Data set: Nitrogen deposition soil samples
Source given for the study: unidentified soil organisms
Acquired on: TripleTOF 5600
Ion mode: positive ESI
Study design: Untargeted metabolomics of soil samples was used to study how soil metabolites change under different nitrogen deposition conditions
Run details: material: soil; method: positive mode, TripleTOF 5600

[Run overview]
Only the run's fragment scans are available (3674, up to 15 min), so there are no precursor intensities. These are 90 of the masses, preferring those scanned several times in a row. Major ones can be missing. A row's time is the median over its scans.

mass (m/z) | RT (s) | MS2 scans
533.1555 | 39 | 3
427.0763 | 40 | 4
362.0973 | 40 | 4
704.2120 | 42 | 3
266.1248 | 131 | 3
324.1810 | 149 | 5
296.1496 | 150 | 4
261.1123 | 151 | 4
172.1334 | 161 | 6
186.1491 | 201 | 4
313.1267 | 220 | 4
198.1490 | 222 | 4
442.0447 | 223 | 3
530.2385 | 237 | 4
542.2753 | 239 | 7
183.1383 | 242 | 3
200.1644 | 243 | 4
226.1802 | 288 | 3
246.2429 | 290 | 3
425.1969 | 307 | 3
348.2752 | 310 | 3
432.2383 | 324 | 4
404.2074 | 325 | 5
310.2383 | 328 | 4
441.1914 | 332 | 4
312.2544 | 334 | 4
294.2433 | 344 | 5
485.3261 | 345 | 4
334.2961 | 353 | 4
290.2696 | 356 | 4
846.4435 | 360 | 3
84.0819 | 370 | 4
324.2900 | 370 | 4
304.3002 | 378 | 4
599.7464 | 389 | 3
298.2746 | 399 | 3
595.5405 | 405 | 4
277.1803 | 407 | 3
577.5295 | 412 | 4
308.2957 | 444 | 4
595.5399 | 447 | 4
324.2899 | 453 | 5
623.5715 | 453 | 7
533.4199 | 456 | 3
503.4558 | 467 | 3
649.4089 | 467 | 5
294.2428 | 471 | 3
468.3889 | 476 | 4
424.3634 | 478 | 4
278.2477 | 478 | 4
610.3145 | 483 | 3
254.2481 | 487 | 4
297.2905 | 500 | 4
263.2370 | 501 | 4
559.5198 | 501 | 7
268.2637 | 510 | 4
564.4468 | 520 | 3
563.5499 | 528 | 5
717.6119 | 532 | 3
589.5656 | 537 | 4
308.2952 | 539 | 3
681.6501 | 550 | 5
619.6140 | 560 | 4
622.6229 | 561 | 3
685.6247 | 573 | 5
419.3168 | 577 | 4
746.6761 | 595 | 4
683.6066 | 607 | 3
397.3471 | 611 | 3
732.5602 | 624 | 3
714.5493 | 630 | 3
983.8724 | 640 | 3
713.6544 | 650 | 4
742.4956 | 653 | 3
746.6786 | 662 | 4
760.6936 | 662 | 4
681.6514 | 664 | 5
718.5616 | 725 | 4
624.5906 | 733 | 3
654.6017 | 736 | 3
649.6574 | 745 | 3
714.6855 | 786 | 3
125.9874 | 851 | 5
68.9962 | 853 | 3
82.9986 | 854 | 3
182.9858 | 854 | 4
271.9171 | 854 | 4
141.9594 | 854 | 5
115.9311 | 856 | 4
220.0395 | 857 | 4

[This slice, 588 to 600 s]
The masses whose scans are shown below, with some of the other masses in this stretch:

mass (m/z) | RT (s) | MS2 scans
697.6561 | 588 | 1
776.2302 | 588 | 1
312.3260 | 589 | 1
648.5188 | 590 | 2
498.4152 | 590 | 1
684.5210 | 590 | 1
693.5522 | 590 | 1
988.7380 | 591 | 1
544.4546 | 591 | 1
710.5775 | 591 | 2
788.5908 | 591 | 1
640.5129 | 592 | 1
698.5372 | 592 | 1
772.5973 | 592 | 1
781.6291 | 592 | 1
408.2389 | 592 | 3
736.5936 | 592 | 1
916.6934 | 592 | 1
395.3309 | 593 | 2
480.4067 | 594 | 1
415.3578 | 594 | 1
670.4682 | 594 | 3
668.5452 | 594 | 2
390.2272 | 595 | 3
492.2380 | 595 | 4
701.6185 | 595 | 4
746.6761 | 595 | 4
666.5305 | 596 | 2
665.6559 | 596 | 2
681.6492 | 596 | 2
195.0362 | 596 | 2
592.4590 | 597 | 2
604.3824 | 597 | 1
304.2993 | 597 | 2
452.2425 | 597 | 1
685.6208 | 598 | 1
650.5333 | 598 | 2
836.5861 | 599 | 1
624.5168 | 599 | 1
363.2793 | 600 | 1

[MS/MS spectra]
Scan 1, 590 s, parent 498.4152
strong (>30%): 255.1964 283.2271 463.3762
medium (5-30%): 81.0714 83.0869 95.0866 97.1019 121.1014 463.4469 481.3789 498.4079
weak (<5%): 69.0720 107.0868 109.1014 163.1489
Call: diacylglycerol; DG 12:1_14:1; C29H52O5; [M+NH4]+.
Fragment ions: 81.0714 C6H9+ | 83.0869 C6H11+ | 95.0866 C7H11+ | 97.1019 C7H13+ | 107.0868 C8H11+ | 109.1014 C8H13+ | 121.1014 C9H13+ | 163.1489 C12H19+ | 255.1964 C15H27O3+ | 283.2271 C17H31O3+ | 463.3762 C29H51O4+ loss of H2O + NH3

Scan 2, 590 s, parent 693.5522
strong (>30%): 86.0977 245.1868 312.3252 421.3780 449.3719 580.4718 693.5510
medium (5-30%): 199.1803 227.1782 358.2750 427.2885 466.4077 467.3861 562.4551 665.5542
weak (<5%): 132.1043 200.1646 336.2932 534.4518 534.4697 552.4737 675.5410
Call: Best ion formula, uncertain: C39H73N4O6+.
Fragment ions: 86.0977 C5H12N+ | 199.1803 C11H23N2O+ | 200.1646 C11H22NO2+ | 245.1868 C12H25N2O3+ | 312.3252 C20H42NO+ | 336.2932 C21H38NO2+ | 358.2750 C23H36NO2+ | 427.2885 C21H39N4O5+ | 562.4551 C33H60N3O4+ | 665.5542 C38H73N4O5+ loss of CO | 675.5410 C39H71N4O5+ loss of H2O | 693.5510 C39H73N4O6+ (precursor)

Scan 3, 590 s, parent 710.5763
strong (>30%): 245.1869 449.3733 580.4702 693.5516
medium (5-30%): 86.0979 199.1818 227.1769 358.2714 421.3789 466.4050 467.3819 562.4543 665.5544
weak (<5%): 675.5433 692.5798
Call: Best ion formula, uncertain: C39H76N5O6+.
Fragment ions: 86.0979 C5H12N+ | 199.1818 C11H23N2O+ | 227.1769 C12H23N2O2+ | 245.1869 C12H25N2O3+ | 358.2714 C18H36N3O4+ | 466.4050 C27H52N3O3+ | 665.5544 C38H73N4O5+ loss of CH3NO | 675.5433 C39H71N4O5+ loss of H2O + NH3 | 693.5516 C39H73N4O6+ loss of NH3

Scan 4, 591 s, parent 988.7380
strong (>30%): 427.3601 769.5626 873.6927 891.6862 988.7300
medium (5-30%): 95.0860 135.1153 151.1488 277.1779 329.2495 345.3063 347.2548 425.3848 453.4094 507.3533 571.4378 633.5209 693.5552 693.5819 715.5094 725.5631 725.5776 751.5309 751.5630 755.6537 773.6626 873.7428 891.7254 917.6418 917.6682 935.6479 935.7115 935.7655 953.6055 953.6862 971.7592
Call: Low-mass fragments fit 151.1488 C11H19+, 95.0860 C7H11+.

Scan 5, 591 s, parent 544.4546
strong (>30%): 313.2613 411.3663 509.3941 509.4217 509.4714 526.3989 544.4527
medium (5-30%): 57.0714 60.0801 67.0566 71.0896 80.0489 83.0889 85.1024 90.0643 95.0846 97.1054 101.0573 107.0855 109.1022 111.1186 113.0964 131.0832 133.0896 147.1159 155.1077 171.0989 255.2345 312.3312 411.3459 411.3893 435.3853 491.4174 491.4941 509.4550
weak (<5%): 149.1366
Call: Mass differences fit H2O + NH3 to 509.4217. Low-mass fragments fit 111.1186 C8H15+, 109.1022 C8H13+, 85.1024 C6H13+, 60.0801 C3H10N+, 57.0714 C4H9+.

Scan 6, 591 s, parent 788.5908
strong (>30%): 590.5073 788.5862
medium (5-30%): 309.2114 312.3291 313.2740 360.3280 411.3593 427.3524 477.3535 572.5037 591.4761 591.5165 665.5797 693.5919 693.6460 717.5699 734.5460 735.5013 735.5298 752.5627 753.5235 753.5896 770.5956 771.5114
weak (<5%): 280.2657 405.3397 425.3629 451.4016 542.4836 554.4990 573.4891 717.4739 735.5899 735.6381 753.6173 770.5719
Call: Best ion formula, uncertain: C43H82NO11+.
Fragment ions: 280.2657 C18H34NO+ | 312.3291 C20H42NO+ | 313.2740 C19H37O3+ | 360.3280 C24H42NO+ | 405.3397 C26H45O3+ | 411.3593 C29H47O+ | 425.3629 C26H49O4+ | 542.4836 C32H64NO5+ | 665.5797 C41H77O6+ | 734.5460 C39H76NO11+ loss of C4H6 | 752.5627 C43H78NO9+ loss of 2 H2O | 788.5862 C43H82NO11+ (precursor)

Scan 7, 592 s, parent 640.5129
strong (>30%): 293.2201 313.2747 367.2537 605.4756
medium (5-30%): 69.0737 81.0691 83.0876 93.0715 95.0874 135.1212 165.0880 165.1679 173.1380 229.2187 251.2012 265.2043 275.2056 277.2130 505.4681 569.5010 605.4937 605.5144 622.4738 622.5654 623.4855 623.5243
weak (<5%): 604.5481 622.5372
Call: Best ion formula, uncertain: C37H70NO7+. This scan alone may not settle the call.
Fragment ions: 81.0691 C6H9+ | 93.0715 C7H9+ | 229.2187 C14H29O2+ | 251.2012 C16H27O2+ | 313.2747 C19H37O3+ | 605.4756 C37H65O6+ loss of H2O + NH3 | 623.4855 C37H67O7+ loss of NH3

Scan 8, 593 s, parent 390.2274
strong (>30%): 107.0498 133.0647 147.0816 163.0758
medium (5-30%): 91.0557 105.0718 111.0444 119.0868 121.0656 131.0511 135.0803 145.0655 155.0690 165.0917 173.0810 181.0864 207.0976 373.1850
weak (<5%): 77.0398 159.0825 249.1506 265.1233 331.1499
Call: Ion formula C22H32NO5+; adduct and structure open.
Fragment ions: 77.0398 C6H5+ | 91.0557 C7H7+ | 107.0498 C7H7O+ | 111.0444 C6H7O2+ | 119.0868 C9H11+ | 121.0656 C8H9O+ | 133.0647 C9H9O+ | 135.0803 C9H11O+ | 145.0655 C10H9O+ | 147.0816 C10H11O+ | 163.0758 C10H11O2+ | 165.0917 C10H13O2+ | 173.0810 C8H13O4+ | 181.0864 C10H13O3+ | 249.1506 C15H21O3+

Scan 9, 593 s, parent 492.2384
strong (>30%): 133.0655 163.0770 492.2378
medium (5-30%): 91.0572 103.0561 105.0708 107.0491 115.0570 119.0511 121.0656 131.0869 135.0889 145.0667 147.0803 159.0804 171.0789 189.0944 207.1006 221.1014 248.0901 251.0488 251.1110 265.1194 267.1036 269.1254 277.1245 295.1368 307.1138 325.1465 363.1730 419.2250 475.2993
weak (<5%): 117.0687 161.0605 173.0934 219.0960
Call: Ion formula C29H34NO6+; adduct and structure open.
Fragment ions: 105.0708 C8H9+ | 107.0491 C7H7O+ | 117.0687 C9H9+ | 121.0656 C8H9O+ | 131.0869 C10H11+ | 133.0655 C9H9O+ | 145.0667 C10H9O+ | 147.0803 C10H11O+ | 159.0804 C11H11O+ | 161.0605 C10H9O2+ | 163.0770 C10H11O2+ | 207.1006 C12H15O3+ | 221.1014 C9H17O6+ | 248.0901 C13H14NO4+ | 267.1036 C17H15O3+ | 277.1245 C19H17O2+ | 363.1730 C27H23O+ | 419.2250 C27H31O4+ loss of C2H3NO2 | 492.2378 C29H34NO6+ (precursor)

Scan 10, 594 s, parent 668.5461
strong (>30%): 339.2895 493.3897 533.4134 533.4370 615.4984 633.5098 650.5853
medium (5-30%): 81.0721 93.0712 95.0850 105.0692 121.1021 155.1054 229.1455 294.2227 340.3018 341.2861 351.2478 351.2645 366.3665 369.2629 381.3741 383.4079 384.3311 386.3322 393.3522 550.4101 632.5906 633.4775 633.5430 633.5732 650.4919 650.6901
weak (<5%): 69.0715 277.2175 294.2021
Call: Mass differences fit H2O + NH3 to 633.5098. Low-mass fragments fit 121.1021 C9H13+, 93.0712 C7H9+.

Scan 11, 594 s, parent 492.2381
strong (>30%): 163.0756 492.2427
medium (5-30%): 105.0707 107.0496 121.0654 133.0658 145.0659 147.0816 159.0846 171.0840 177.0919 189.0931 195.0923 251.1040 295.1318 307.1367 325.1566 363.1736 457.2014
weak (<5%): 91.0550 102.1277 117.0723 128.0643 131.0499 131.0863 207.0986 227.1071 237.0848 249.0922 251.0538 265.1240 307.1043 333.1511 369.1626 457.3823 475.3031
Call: Ion C29H34NO6+, likely [M+NH4]+ of C29H30O6; structure open.
Ranked candidates for C29H30O6 [M+NH4]+: c1ccc(OCC2CO2)c(Cc2cccc(Cc3ccccc3OCC3CO3)c2OCC2CO2)c1, p=9% | CC(c1ccc(OCC2CO2)cc1)(c1ccc(OCC2CO2)cc1)c1ccc(OCC2CO2)cc1, p=6% | c1cc(OCC2CO2)ccc1Cc1ccc(Cc2ccc(OCC3CO3)cc2)c(OCC2CO2)c1, p=4% | none of these, p=81%
Fragment ions: 91.0550 C7H7+ | 105.0707 C8H9+ | 107.0496 C7H7O+ | 121.0654 C8H9O+ | 131.0499 C9H7O+ | 131.0863 C10H11+ | 133.0658 C9H9O+ | 145.0659 C10H9O+ | 147.0816 C10H11O+ | 163.0756 C10H11O2+ | 177.0919 C11H13O2+ | 189.0931 C12H13O2+ | 227.1071 C15H15O2+ | 249.0922 C17H13O2+ | 251.0538 C12H11O6+ | 265.1240 C18H17O2+ | 295.1318 C19H19O3+ | 325.1566 C24H21O+ | 333.1511 C22H21O3+ | 363.1736 C27H23O+ | 457.2014 C29H29O5+ loss of H2O + NH3 | 492.2427 C29H34NO6+ (precursor)

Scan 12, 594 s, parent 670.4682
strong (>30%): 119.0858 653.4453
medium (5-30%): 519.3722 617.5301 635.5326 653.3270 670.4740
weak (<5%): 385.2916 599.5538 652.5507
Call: Best ion formula, uncertain: C40H64NO7+.
Fragment ions: 119.0858 C9H11+ | 653.4453 C40H61O7+ loss of NH3 | 670.4740 C40H64NO7+ (precursor)

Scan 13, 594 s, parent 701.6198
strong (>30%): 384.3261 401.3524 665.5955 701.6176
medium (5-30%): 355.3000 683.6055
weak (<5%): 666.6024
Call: [M+H]+ of C44H80N2O4; a weak lead is CCCCCCC(O)CCCCCCCCCCC(=O)NCc1cccc(CNC(=O)CCCCCCCCCCC(O)CCCCCC)c1 or something close to it.
Fragment ions: 355.3000 C25H39O+ | 384.3261 C26H42NO+ | 401.3524 C26H45N2O+ | 665.5955 C44H77N2O2+ loss of 2 H2O | 683.6055 C44H79N2O3+ loss of H2O | 701.6176 C44H81N2O4+ (precursor)

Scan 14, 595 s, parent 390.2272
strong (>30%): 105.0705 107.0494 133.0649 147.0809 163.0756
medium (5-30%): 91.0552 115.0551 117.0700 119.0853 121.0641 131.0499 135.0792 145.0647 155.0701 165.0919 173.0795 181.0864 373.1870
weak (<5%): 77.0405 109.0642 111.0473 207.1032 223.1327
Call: Ion formula C22H32NO5+; adduct and structure open.
Fragment ions: 91.0552 C7H7+ | 105.0705 C8H9+ | 107.0494 C7H7O+ | 109.0642 C7H9O+ | 115.0551 C9H7+ | 117.0700 C9H9+ | 119.0853 C9H11+ | 121.0641 C8H9O+ | 131.0499 C9H7O+ | 133.0649 C9H9O+ | 145.0647 C10H9O+ | 147.0809 C10H11O+ | 155.0701 C8H11O3+ | 163.0756 C10H11O2+ | 165.0919 C10H13O2+ | 181.0864 C10H13O3+ | 207.1032 C12H15O3+ | 223.1327 C13H19O3+

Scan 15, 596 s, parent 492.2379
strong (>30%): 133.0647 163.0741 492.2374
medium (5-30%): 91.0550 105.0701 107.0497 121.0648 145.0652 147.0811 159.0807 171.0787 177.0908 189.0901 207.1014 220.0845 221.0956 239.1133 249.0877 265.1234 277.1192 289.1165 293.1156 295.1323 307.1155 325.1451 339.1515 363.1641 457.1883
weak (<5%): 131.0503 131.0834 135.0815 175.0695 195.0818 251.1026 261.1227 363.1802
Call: Ion formula C29H34NO6+; adduct and structure open.
Fragment ions: 91.0550 C7H7+ | 105.0701 C8H9+ | 107.0497 C7H7O+ | 121.0648 C8H9O+ | 131.0503 C9H7O+ | 133.0647 C9H9O+ | 135.0815 C9H11O+ | 145.0652 C10H9O+ | 147.0811 C10H11O+ | 159.0807 C11H11O+ | 177.0908 C11H13O2+ | 189.0901 C12H13O2+ | 195.0818 C14H11O+ | 207.1014 C12H15O3+ | 221.0956 C16H13O+ | 265.1234 C18H17O2+ | 293.1156 C19H17O3+ | 295.1323 C19H19O3+ | 307.1155 C16H19O6+ | 325.1451 C20H21O4+ | 363.1802 C20H27O6+ | 492.2374 C29H34NO6+ (precursor)

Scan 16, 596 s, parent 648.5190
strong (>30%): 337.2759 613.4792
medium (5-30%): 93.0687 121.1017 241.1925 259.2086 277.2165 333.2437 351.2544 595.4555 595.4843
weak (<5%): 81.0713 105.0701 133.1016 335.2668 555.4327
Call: Best ion formula, uncertain: C39H70NO6+.
Fragment ions: 81.0713 C6H9+ | 93.0687 C7H9+ | 105.0701 C8H9+ | 121.1017 C9H13+ | 133.1016 C10H13+ | 259.2086 C18H27O+ | 277.2165 C18H29O2+ | 333.2437 C21H33O3+ | 337.2759 C21H37O3+ | 351.2544 C21H35O4+ | 613.4792 C39H65O5+ loss of H2O + NH3

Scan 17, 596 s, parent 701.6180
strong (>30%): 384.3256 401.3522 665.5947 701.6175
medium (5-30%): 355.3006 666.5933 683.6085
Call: [M+H]+ of C44H80N2O4; a weak lead is CCCCCCC(O)CCCCCCCCCCC(=O)NCc1cccc(CNC(=O)CCCCCCCCCCC(O)CCCCCC)c1 or something close to it.
Fragment ions: 355.3006 C25H39O+ | 384.3256 C26H42NO+ | 401.3522 C26H45N2O+ | 665.5947 C44H77N2O2+ loss of 2 H2O | 683.6085 C44H79N2O3+ loss of H2O | 701.6175 C44H81N2O4+ (precursor)

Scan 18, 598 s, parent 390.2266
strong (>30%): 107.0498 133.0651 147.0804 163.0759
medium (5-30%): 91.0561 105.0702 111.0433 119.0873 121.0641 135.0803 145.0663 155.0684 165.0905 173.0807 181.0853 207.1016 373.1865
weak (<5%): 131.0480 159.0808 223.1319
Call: Ion formula C22H32NO5+; adduct and structure open.
Fragment ions: 105.0702 C8H9+ | 107.0498 C7H7O+ | 111.0433 C6H7O2+ | 119.0873 C9H11+ | 121.0641 C8H9O+ | 131.0480 C9H7O+ | 133.0651 C9H9O+ | 135.0803 C9H11O+ | 145.0663 C10H9O+ | 147.0804 C10H11O+ | 159.0808 C11H11O+ | 163.0759 C10H11O2+ | 165.0905 C10H13O2+ | 173.0807 C8H13O4+ | 181.0853 C10H13O3+ | 207.1016 C12H15O3+ | 223.1319 C13H19O3+

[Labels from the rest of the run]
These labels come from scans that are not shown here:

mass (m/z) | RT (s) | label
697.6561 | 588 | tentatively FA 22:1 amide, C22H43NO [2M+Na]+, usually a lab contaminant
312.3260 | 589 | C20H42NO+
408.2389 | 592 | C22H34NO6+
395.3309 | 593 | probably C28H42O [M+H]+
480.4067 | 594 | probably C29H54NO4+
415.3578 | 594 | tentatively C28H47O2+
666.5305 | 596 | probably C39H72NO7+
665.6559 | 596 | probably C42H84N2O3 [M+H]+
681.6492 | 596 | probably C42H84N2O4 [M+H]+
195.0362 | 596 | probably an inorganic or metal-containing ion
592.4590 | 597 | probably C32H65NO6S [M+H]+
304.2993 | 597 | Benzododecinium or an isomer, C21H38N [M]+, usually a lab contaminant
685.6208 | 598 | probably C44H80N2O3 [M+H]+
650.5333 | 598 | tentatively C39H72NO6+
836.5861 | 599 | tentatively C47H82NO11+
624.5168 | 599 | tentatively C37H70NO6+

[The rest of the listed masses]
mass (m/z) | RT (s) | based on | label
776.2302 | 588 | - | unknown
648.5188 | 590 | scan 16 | tentatively C39H70NO6+
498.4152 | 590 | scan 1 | DG 12:1_14:1, C29H52O5 [M+NH4]+
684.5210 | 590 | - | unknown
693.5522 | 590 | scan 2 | tentatively C39H73N4O6+
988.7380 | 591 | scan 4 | unknown
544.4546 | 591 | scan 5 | unknown
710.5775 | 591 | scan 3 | tentatively C39H76N5O6+
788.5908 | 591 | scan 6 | tentatively C43H82NO11+
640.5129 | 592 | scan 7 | tentatively C37H70NO7+
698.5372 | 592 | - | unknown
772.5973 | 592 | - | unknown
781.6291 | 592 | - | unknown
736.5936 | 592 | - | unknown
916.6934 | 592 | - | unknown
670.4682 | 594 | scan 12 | tentatively C40H64NO7+
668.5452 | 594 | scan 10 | unknown
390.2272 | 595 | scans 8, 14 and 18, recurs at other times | C22H32NO5+ (perhaps background, or a peak's tail)
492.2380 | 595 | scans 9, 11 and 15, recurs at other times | probably C29H30O6 [M+NH4]+ (perhaps background, or a peak's tail)
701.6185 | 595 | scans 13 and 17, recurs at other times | tentatively CCCCCCC(O)CCCCCCCCCCC(=O)NCc1cccc(CNC(=O)CCCCCCCCCCC(O)CCCCCC)c1 or an isomer, C44H80N2O4 [M+H]+, usually a lab contaminant (perhaps background, or a peak's tail)
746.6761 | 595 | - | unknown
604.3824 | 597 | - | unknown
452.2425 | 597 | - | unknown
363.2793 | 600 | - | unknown